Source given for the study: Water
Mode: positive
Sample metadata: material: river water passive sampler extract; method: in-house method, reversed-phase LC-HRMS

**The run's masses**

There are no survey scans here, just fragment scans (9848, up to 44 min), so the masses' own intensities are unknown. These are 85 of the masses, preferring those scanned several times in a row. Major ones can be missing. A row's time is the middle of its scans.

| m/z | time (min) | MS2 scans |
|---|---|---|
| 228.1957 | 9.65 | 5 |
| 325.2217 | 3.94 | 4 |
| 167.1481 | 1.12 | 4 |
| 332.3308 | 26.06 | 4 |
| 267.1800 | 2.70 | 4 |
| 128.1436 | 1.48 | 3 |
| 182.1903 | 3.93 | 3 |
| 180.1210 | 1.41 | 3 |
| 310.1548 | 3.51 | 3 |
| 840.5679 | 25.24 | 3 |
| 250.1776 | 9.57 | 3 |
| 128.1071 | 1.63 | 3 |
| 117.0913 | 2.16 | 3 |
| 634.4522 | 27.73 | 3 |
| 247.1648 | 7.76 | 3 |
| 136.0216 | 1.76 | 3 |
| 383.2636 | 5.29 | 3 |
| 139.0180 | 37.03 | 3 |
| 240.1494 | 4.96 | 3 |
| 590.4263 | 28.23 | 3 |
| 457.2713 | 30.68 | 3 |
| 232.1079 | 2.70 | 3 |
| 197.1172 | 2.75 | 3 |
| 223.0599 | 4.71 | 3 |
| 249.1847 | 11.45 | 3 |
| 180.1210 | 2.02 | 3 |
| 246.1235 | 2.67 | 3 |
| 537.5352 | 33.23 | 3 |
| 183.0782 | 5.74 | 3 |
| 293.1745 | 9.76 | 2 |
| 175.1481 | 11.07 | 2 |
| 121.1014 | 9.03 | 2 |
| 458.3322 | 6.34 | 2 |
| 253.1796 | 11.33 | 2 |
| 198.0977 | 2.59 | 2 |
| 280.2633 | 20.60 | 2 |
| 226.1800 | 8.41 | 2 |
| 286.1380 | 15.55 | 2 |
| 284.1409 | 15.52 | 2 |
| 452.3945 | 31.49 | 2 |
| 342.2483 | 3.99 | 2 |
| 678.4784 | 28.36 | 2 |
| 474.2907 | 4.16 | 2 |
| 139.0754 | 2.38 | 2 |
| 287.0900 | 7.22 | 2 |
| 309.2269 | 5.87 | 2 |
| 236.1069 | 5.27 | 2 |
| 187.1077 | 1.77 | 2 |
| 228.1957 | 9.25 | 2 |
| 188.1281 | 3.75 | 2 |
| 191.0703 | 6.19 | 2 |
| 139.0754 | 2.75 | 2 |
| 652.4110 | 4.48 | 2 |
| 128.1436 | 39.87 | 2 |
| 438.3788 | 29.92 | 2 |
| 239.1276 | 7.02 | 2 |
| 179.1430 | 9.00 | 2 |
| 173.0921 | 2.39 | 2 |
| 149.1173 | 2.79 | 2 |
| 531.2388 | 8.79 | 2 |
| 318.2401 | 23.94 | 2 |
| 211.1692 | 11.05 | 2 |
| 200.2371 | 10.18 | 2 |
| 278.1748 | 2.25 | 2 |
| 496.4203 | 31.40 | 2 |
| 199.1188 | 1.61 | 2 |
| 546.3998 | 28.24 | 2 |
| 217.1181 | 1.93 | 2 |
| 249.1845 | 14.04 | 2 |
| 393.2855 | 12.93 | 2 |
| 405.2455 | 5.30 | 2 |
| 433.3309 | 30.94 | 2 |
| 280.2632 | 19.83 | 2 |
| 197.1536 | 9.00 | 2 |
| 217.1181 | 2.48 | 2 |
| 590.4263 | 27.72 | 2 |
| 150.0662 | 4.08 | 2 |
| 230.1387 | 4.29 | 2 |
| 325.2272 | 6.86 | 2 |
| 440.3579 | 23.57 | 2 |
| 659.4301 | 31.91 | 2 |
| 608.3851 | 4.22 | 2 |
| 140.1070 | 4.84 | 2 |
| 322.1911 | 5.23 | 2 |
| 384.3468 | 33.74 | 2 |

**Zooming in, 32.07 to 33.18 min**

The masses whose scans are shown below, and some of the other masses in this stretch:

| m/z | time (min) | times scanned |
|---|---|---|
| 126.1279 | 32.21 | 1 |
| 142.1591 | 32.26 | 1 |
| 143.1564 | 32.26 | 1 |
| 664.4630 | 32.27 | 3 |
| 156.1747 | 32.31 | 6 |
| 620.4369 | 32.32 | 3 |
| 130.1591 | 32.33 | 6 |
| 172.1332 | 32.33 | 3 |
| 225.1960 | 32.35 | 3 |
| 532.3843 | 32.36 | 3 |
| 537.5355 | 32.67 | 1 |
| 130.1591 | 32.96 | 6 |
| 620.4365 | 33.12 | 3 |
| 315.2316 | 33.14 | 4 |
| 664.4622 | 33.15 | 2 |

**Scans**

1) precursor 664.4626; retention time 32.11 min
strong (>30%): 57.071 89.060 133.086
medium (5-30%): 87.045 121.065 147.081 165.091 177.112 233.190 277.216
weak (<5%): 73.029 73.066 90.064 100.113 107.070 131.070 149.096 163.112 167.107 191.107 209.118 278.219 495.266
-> C34H66NO11+; most likely C34H62O11 as [M+NH4]+. No structure assigned. Confidence 0.98.
Fragment ions: 57.071: C4H9+ | 87.045: C4H7O2+ | 89.060: C4H9O2+ | 121.065: C8H9O+ | 133.086: C6H13O3+ | 147.081: C10H11O+ | 165.091: C10H13O2+ | 177.112: C8H17O4+ | 233.190: C16H25O+ | 277.216: C18H29O2+
Ranked candidates for C34H62O11 [M+NH4]+: Oxtoxynol-10, CC(C)(C)CC(C)(C)c1ccc(OCCOCCOCCOCCOCCOCCOCCOCCOCCOCCO)cc1 (0.48) | CCCCCCCCc1ccc(OCCOCCOCCOCCOCCOCCOCCOCCOCCOCCO)cc1 (0.10) | none of these (0.42)

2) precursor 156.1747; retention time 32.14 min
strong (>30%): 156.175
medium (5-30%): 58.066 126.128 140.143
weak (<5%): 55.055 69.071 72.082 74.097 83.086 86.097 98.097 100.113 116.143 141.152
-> The ion is C10H22N+. Confidence 1.00.
Fragment ions: 55.055: C4H7+ | 58.066: C3H8N+ (C7H14 lost) | 69.071: C5H9+ (C5H13N lost) | 72.082: C4H10N+ (C6H12 lost) | 74.097: C4H12N+ (C6H10 lost) | 83.086: C6H11+ (C4H11N lost) | 86.097: C5H12N+ (C5H10 lost) | 98.097: C6H12N+ (C4H10 lost) | 100.113: C6H14N+ (C4H8 lost) | 116.143: C7H18N+ (C3H4 lost) | 126.128: C8H16N+ (C2H6 lost) | 140.143: C9H18N+ (CH4 lost) | 156.175: precursor
Ranked candidates for C10H22N [M]+: 1,1,4,4-tetramethylazepan-1-ium, CC1(C)CCC[N+](C)(C)CC1 (0.10) | 1,1,2,2,3,3-hexamethylpyrrolidin-1-ium, CC1(C)CC[N+](C)(C)C1(C)C (0.04) | none of these (0.86)

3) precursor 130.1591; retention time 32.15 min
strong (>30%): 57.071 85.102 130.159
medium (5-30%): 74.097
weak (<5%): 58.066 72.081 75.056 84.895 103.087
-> The ion is C8H20N+. Confidence 0.97. Class: Organonitrogen compounds.
Fragment ions: 57.071: C4H9+ (C4H11N lost) | 58.066: C3H8N+ (C5H12 lost) | 72.081: C4H10N+ (C4H10 lost) | 74.097: C4H12N+ (C4H8 lost) | 85.102: C6H13+ (C2H7N lost) | 130.159: precursor

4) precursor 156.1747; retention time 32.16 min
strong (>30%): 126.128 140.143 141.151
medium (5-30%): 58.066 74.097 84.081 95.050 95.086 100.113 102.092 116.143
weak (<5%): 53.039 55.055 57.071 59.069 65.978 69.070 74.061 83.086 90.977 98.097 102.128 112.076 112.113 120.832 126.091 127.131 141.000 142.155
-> The ion is C10H22N+. Confidence 0.99.
Fragment ions: 58.066: C3H8N+ (C7H14 lost) | 74.097: C4H12N+ (C6H10 lost) | 84.081: C5H10N+ (C5H12 lost) | 98.097: C6H12N+ (C4H10 lost) | 100.113: C6H14N+ (C4H8 lost) | 116.143: C7H18N+ (C3H4 lost) | 126.128: C8H16N+ (C2H6 lost) | 140.143: C9H18N+ (CH4 lost)

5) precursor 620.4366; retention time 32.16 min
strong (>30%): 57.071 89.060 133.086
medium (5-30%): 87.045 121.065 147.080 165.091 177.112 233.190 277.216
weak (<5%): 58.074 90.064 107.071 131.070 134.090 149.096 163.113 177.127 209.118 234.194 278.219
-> C32H62NO10+; most likely C32H58O10 as [M+NH4]+. No structure assigned. Confidence 0.97.
Fragment ions: 57.071: C4H9+ | 87.045: C4H7O2+ | 89.060: C4H9O2+ | 121.065: C8H9O+ | 133.086: C6H13O3+ | 147.080: C10H11O+ | 165.091: C10H13O2+ | 177.112: C8H17O4+ | 233.190: C16H25O+ | 277.216: C18H29O2+
Ranked candidates for C32H58O10 [M+NH4]+: Igepal CA, CC(C)(C)CC(C)(C)c1ccc(OCCOCCOCCOCCOCCOCCOCCOCCOCCO)cc1 (0.48) | CCCCCCCCc1ccc(OCCOCCOCCOCCOCCOCCOCCOCCOCCO)cc1 (0.10) | none of these (0.42)

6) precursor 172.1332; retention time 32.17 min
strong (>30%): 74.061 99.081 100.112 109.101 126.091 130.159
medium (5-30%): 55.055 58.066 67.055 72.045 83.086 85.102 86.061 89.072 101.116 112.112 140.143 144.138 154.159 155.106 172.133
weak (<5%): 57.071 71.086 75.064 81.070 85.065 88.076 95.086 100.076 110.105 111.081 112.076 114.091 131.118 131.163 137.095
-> The ion is C9H18NO2+. Confidence 1.00.
Fragment ions: 55.055: C4H7+ | 67.055: C5H7+ | 83.086: C6H11+ (C3H7NO2 lost) | 85.102: C6H13+ (C3H5NO2 lost) | 95.086: C7H11+ (C2H7NO2 lost) | 99.081: C6H11O+ (C3H7NO lost) | 109.101: C8H13+ (CH5NO2 lost) | 155.106: C9H15O2+ (NH3 lost) | 172.133: precursor

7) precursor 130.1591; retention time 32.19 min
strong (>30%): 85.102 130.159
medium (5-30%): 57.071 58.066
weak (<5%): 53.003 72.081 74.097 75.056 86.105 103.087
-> The ion is C8H20N+. Confidence 0.97. Class: Organonitrogen compounds.
Fragment ions: 57.071: C4H9+ (C4H11N lost) | 58.066: C3H8N+ (C5H12 lost) | 72.081: C4H10N+ (C4H10 lost) | 74.097: C4H12N+ (C4H8 lost) | 85.102: C6H13+ (C2H7N lost) | 130.159: precursor

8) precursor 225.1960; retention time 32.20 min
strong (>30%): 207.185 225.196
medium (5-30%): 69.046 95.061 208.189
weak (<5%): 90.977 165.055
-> C13H25N2O+; most likely C13H24N2O as [M+H]+. No structure assigned. Confidence 0.96.
Fragment ions: 69.046: C3H5N2+ | 95.061: C5H7N2+ | 207.185: C13H23N2+ (H2O lost) | 225.196: precursor
Ranked candidates for C13H24N2O [M+H]+: 1-(1H-imidazol-2-yl)decan-1-ol, CCCCCCCCCC(O)c1ncc[nH]1 (0.36) | 1-(1H-imidazol-2-yl)decan-2-ol, CCCCCCCCC(O)Cc1ncc[nH]1 (0.12) | CCCCCCCCCC(O)c1cnc[nH]1 (in silico) (0.04) | none of these (0.48)

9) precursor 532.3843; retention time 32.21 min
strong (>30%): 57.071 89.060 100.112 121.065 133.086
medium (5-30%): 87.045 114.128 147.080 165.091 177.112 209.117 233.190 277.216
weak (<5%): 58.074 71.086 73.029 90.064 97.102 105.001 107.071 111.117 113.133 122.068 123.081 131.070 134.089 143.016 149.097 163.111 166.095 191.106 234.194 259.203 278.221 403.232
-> The ion is C28H54NO8+. Confidence 1.00. Class: Benzene and substituted derivatives.
Fragment ions: 57.071: C4H9+ | 87.045: C4H7O2+ | 121.065: C8H9O+ | 147.080: C10H11O+ | 165.091: C10H13O2+ | 209.117: C12H17O3+ | 233.190: C16H25O+ | 277.216: C18H29O2+

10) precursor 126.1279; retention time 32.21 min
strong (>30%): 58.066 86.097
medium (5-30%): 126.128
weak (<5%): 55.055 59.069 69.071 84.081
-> The ion is C8H16N+. May be an in-source fragment. Confidence 0.95.
Fragment ions: 58.066: C3H8N+ (C5H8 lost) | 86.097: C5H12N+ (C3H4 lost) | 126.128: precursor

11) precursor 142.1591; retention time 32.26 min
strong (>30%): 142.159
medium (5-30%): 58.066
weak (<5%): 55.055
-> The ion is C9H20N+. Confidence 1.00.
Fragment ions: 55.055: C4H7+ (C5H13N lost) | 58.066: C3H8N+ (C6H12 lost) | 142.159: precursor
Ranked candidates for C9H20N [M]+: 1,1-dimethyl-2-propylpyrrolidin-1-ium, CCCC1CCC[N+]1(C)C (0.16) | 1,1,2,2,3-pentamethylpyrrolidin-1-ium, CC1CC[N+](C)(C)C1(C)C (0.07) | 1,1,3,5-tetramethylpiperidin-1-ium, CC1CC(C)C[N+](C)(C)C1 (0.07) | none of these (0.70)

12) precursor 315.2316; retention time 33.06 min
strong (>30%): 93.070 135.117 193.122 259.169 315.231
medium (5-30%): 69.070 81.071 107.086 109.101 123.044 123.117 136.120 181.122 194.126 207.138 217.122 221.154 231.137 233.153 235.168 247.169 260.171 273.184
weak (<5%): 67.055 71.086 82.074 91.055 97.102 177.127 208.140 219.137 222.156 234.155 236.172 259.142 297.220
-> C21H31O2+; most likely C21H30O2 as [M+H]+. No structure assigned. Confidence 0.95.
Fragment ions: 69.070: C5H9+ | 81.071: C6H9+ | 93.070: C7H9+ | 107.086: C8H11+ | 109.101: C8H13+ | 123.044: C7H7O2+ | 123.117: C9H15+ | 135.117: C10H15+ | 181.122: C11H17O2+ | 193.122: C12H17O2+ | 207.138: C13H19O2+ | 217.122: C14H17O2+ (C7H14 lost) | 221.154: C14H21O2+ (C7H10 lost) | 231.137: C15H19O2+ (C6H12 lost) | 233.153: C15H21O2+ (C6H10 lost) | 247.169: C16H23O2+ (C5H8 lost) | 259.169: C17H23O2+ (C4H8 lost) | 273.184: C18H25O2+ (C3H6 lost) | 315.231: precursor
Ranked candidates for C21H30O2 [M+H]+: delta9-Tetrahydrocannabinol, CCCCCc1cc(O)c2c(c1)OC(C)(C)C1CCC(C)=CC21 (0.21) | Cannabidiol, C=C(C)C1CCC(C)=CC1c1c(O)cc(CCCCC)cc1O (0.19) | Isotetrahydrocannabinol, C=C(C)C1CCC2(C)CC1c1c(O)cc(CCCCC)cc1O2 (0.04) | C=C(C)C1CCC=C(C)C1c1c(O)cc(CCCCC)cc1O (0.04) | CC=CC1CCC(C)=CC1c1c(O)cc(CCCCC)cc1O (0.04) | none of these (0.48)

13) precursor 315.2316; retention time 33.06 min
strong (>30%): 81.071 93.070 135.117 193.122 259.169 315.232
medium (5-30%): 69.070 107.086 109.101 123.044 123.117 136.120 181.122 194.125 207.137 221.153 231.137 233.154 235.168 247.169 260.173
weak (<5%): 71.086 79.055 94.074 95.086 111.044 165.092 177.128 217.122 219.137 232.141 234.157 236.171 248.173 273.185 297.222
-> C21H31O2+; most likely C21H30O2 as [M+H]+. No structure assigned. Confidence 0.95.
Fragment ions: 69.070: C5H9+ | 81.071: C6H9+ | 93.070: C7H9+ | 107.086: C8H11+ | 109.101: C8H13+ | 123.044: C7H7O2+ | 123.117: C9H15+ | 135.117: C10H15+ | 181.122: C11H17O2+ | 193.122: C12H17O2+ | 221.153: C14H21O2+ (C7H10 lost) | 233.154: C15H21O2+ (C6H10 lost) | 235.168: C15H23O2+ (C6H8 lost) | 247.169: C16H23O2+ (C5H8 lost) | 259.169: C17H23O2+ (C4H8 lost) | 315.232: precursor
Ranked candidates for C21H30O2 [M+H]+: delta9-Tetrahydrocannabinol, CCCCCc1cc(O)c2c(c1)OC(C)(C)C1CCC(C)=CC21 (0.21) | Cannabidiol, C=C(C)C1CCC(C)=CC1c1c(O)cc(CCCCC)cc1O (0.19) | Isotetrahydrocannabinol, C=C(C)C1CCC2(C)CC1c1c(O)cc(CCCCC)cc1O2 (0.04) | C=C(C)C1CCC=C(C)C1c1c(O)cc(CCCCC)cc1O (0.04) | CC=CC1CCC(C)=CC1c1c(O)cc(CCCCC)cc1O (0.04) | none of these (0.48)

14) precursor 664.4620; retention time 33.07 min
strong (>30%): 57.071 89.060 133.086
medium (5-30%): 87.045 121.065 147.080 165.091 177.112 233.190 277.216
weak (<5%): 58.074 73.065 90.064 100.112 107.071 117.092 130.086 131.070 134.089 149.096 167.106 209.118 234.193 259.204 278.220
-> C34H66NO11+; most likely C34H62O11 as [M+NH4]+. No structure assigned. Confidence 0.98.
Fragment ions: 57.071: C4H9+ | 87.045: C4H7O2+ | 89.060: C4H9O2+ | 121.065: C8H9O+ | 133.086: C6H13O3+ | 147.080: C10H11O+ | 165.091: C10H13O2+ | 177.112: C8H17O4+ | 233.190: C16H25O+ | 277.216: C18H29O2+
Ranked candidates for C34H62O11 [M+NH4]+: Oxtoxynol-10, CC(C)(C)CC(C)(C)c1ccc(OCCOCCOCCOCCOCCOCCOCCOCCOCCOCCO)cc1 (0.48) | CCCCCCCCc1ccc(OCCOCCOCCOCCOCCOCCOCCOCCOCCOCCO)cc1 (0.10) | none of these (0.42)

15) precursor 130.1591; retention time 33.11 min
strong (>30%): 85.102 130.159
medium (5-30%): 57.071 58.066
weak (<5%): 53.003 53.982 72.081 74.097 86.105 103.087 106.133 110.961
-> The ion is C8H20N+. Confidence 0.97. Class: Organonitrogen compounds.
Fragment ions: 57.071: C4H9+ (C4H11N lost) | 58.066: C3H8N+ (C5H12 lost) | 72.081: C4H10N+ (C4H10 lost) | 74.097: C4H12N+ (C4H8 lost) | 85.102: C6H13+ (C2H7N lost) | 130.159: precursor

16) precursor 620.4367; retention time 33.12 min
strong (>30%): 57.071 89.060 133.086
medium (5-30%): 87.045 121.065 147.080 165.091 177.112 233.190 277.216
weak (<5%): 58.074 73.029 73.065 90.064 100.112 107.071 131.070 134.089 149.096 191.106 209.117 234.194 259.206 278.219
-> C32H62NO10+; most likely C32H58O10 as [M+NH4]+. No structure assigned. Confidence 0.98.
Fragment ions: 57.071: C4H9+ | 87.045: C4H7O2+ | 89.060: C4H9O2+ | 121.065: C8H9O+ | 131.070: C6H11O3+ | 133.086: C6H13O3+ | 147.080: C10H11O+ | 165.091: C10H13O2+ | 177.112: C8H17O4+ | 233.190: C16H25O+ | 277.216: C18H29O2+
Ranked candidates for C32H58O10 [M+NH4]+: Igepal CA, CC(C)(C)CC(C)(C)c1ccc(OCCOCCOCCOCCOCCOCCOCCOCCOCCO)cc1 (0.48) | CCCCCCCCc1ccc(OCCOCCOCCOCCOCCOCCOCCOCCOCCO)cc1 (0.10) | none of these (0.42)

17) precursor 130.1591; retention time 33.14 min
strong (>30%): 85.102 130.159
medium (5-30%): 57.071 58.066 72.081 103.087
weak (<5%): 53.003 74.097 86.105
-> The ion is C8H20N+. Confidence 0.97. Class: Organonitrogen compounds.
Fragment ions: 57.071: C4H9+ (C4H11N lost) | 58.066: C3H8N+ (C5H12 lost) | 72.081: C4H10N+ (C4H10 lost) | 74.097: C4H12N+ (C4H8 lost) | 85.102: C6H13+ (C2H7N lost) | 130.159: precursor

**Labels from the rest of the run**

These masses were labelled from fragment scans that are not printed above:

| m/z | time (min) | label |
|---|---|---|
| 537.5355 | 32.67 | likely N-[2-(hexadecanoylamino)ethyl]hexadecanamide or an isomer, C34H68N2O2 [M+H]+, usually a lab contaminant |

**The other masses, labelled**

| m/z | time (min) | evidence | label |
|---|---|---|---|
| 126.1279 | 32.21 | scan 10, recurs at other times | probably C8H16N+ (perhaps background, or a peak's tail) |
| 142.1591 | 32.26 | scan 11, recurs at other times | C9H20N+ (perhaps background, or a peak's tail) |
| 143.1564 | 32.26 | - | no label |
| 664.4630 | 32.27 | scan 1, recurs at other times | probably C34H62O11 [M+NH4]+ (perhaps background, or a peak's tail) |
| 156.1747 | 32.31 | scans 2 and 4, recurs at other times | C10H22N+ (perhaps background, or a peak's tail) |
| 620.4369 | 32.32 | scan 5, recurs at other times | probably C32H58O10 [M+NH4]+ (perhaps background, or a peak's tail) |
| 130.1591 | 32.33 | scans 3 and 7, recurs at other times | C8H20N+ (perhaps background, or a peak's tail) |
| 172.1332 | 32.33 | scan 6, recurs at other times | C9H18NO2+ (perhaps background, or a peak's tail) |
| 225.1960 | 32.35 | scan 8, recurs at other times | probably C13H24N2O [M+H]+ (perhaps background, or a peak's tail) |
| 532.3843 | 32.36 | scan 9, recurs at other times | C28H54NO8+ (perhaps background, or a peak's tail) |
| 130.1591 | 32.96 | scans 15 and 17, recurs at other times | C8H20N+ (perhaps background, or a peak's tail) |
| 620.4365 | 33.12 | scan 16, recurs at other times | probably C32H58O10 [M+NH4]+ (perhaps background, or a peak's tail) |
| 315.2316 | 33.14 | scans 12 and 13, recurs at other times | probably C21H30O2 [M+H]+ (perhaps background, or a peak's tail) |
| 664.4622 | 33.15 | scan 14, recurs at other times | probably C34H62O11 [M+NH4]+ (perhaps background, or a peak's tail) |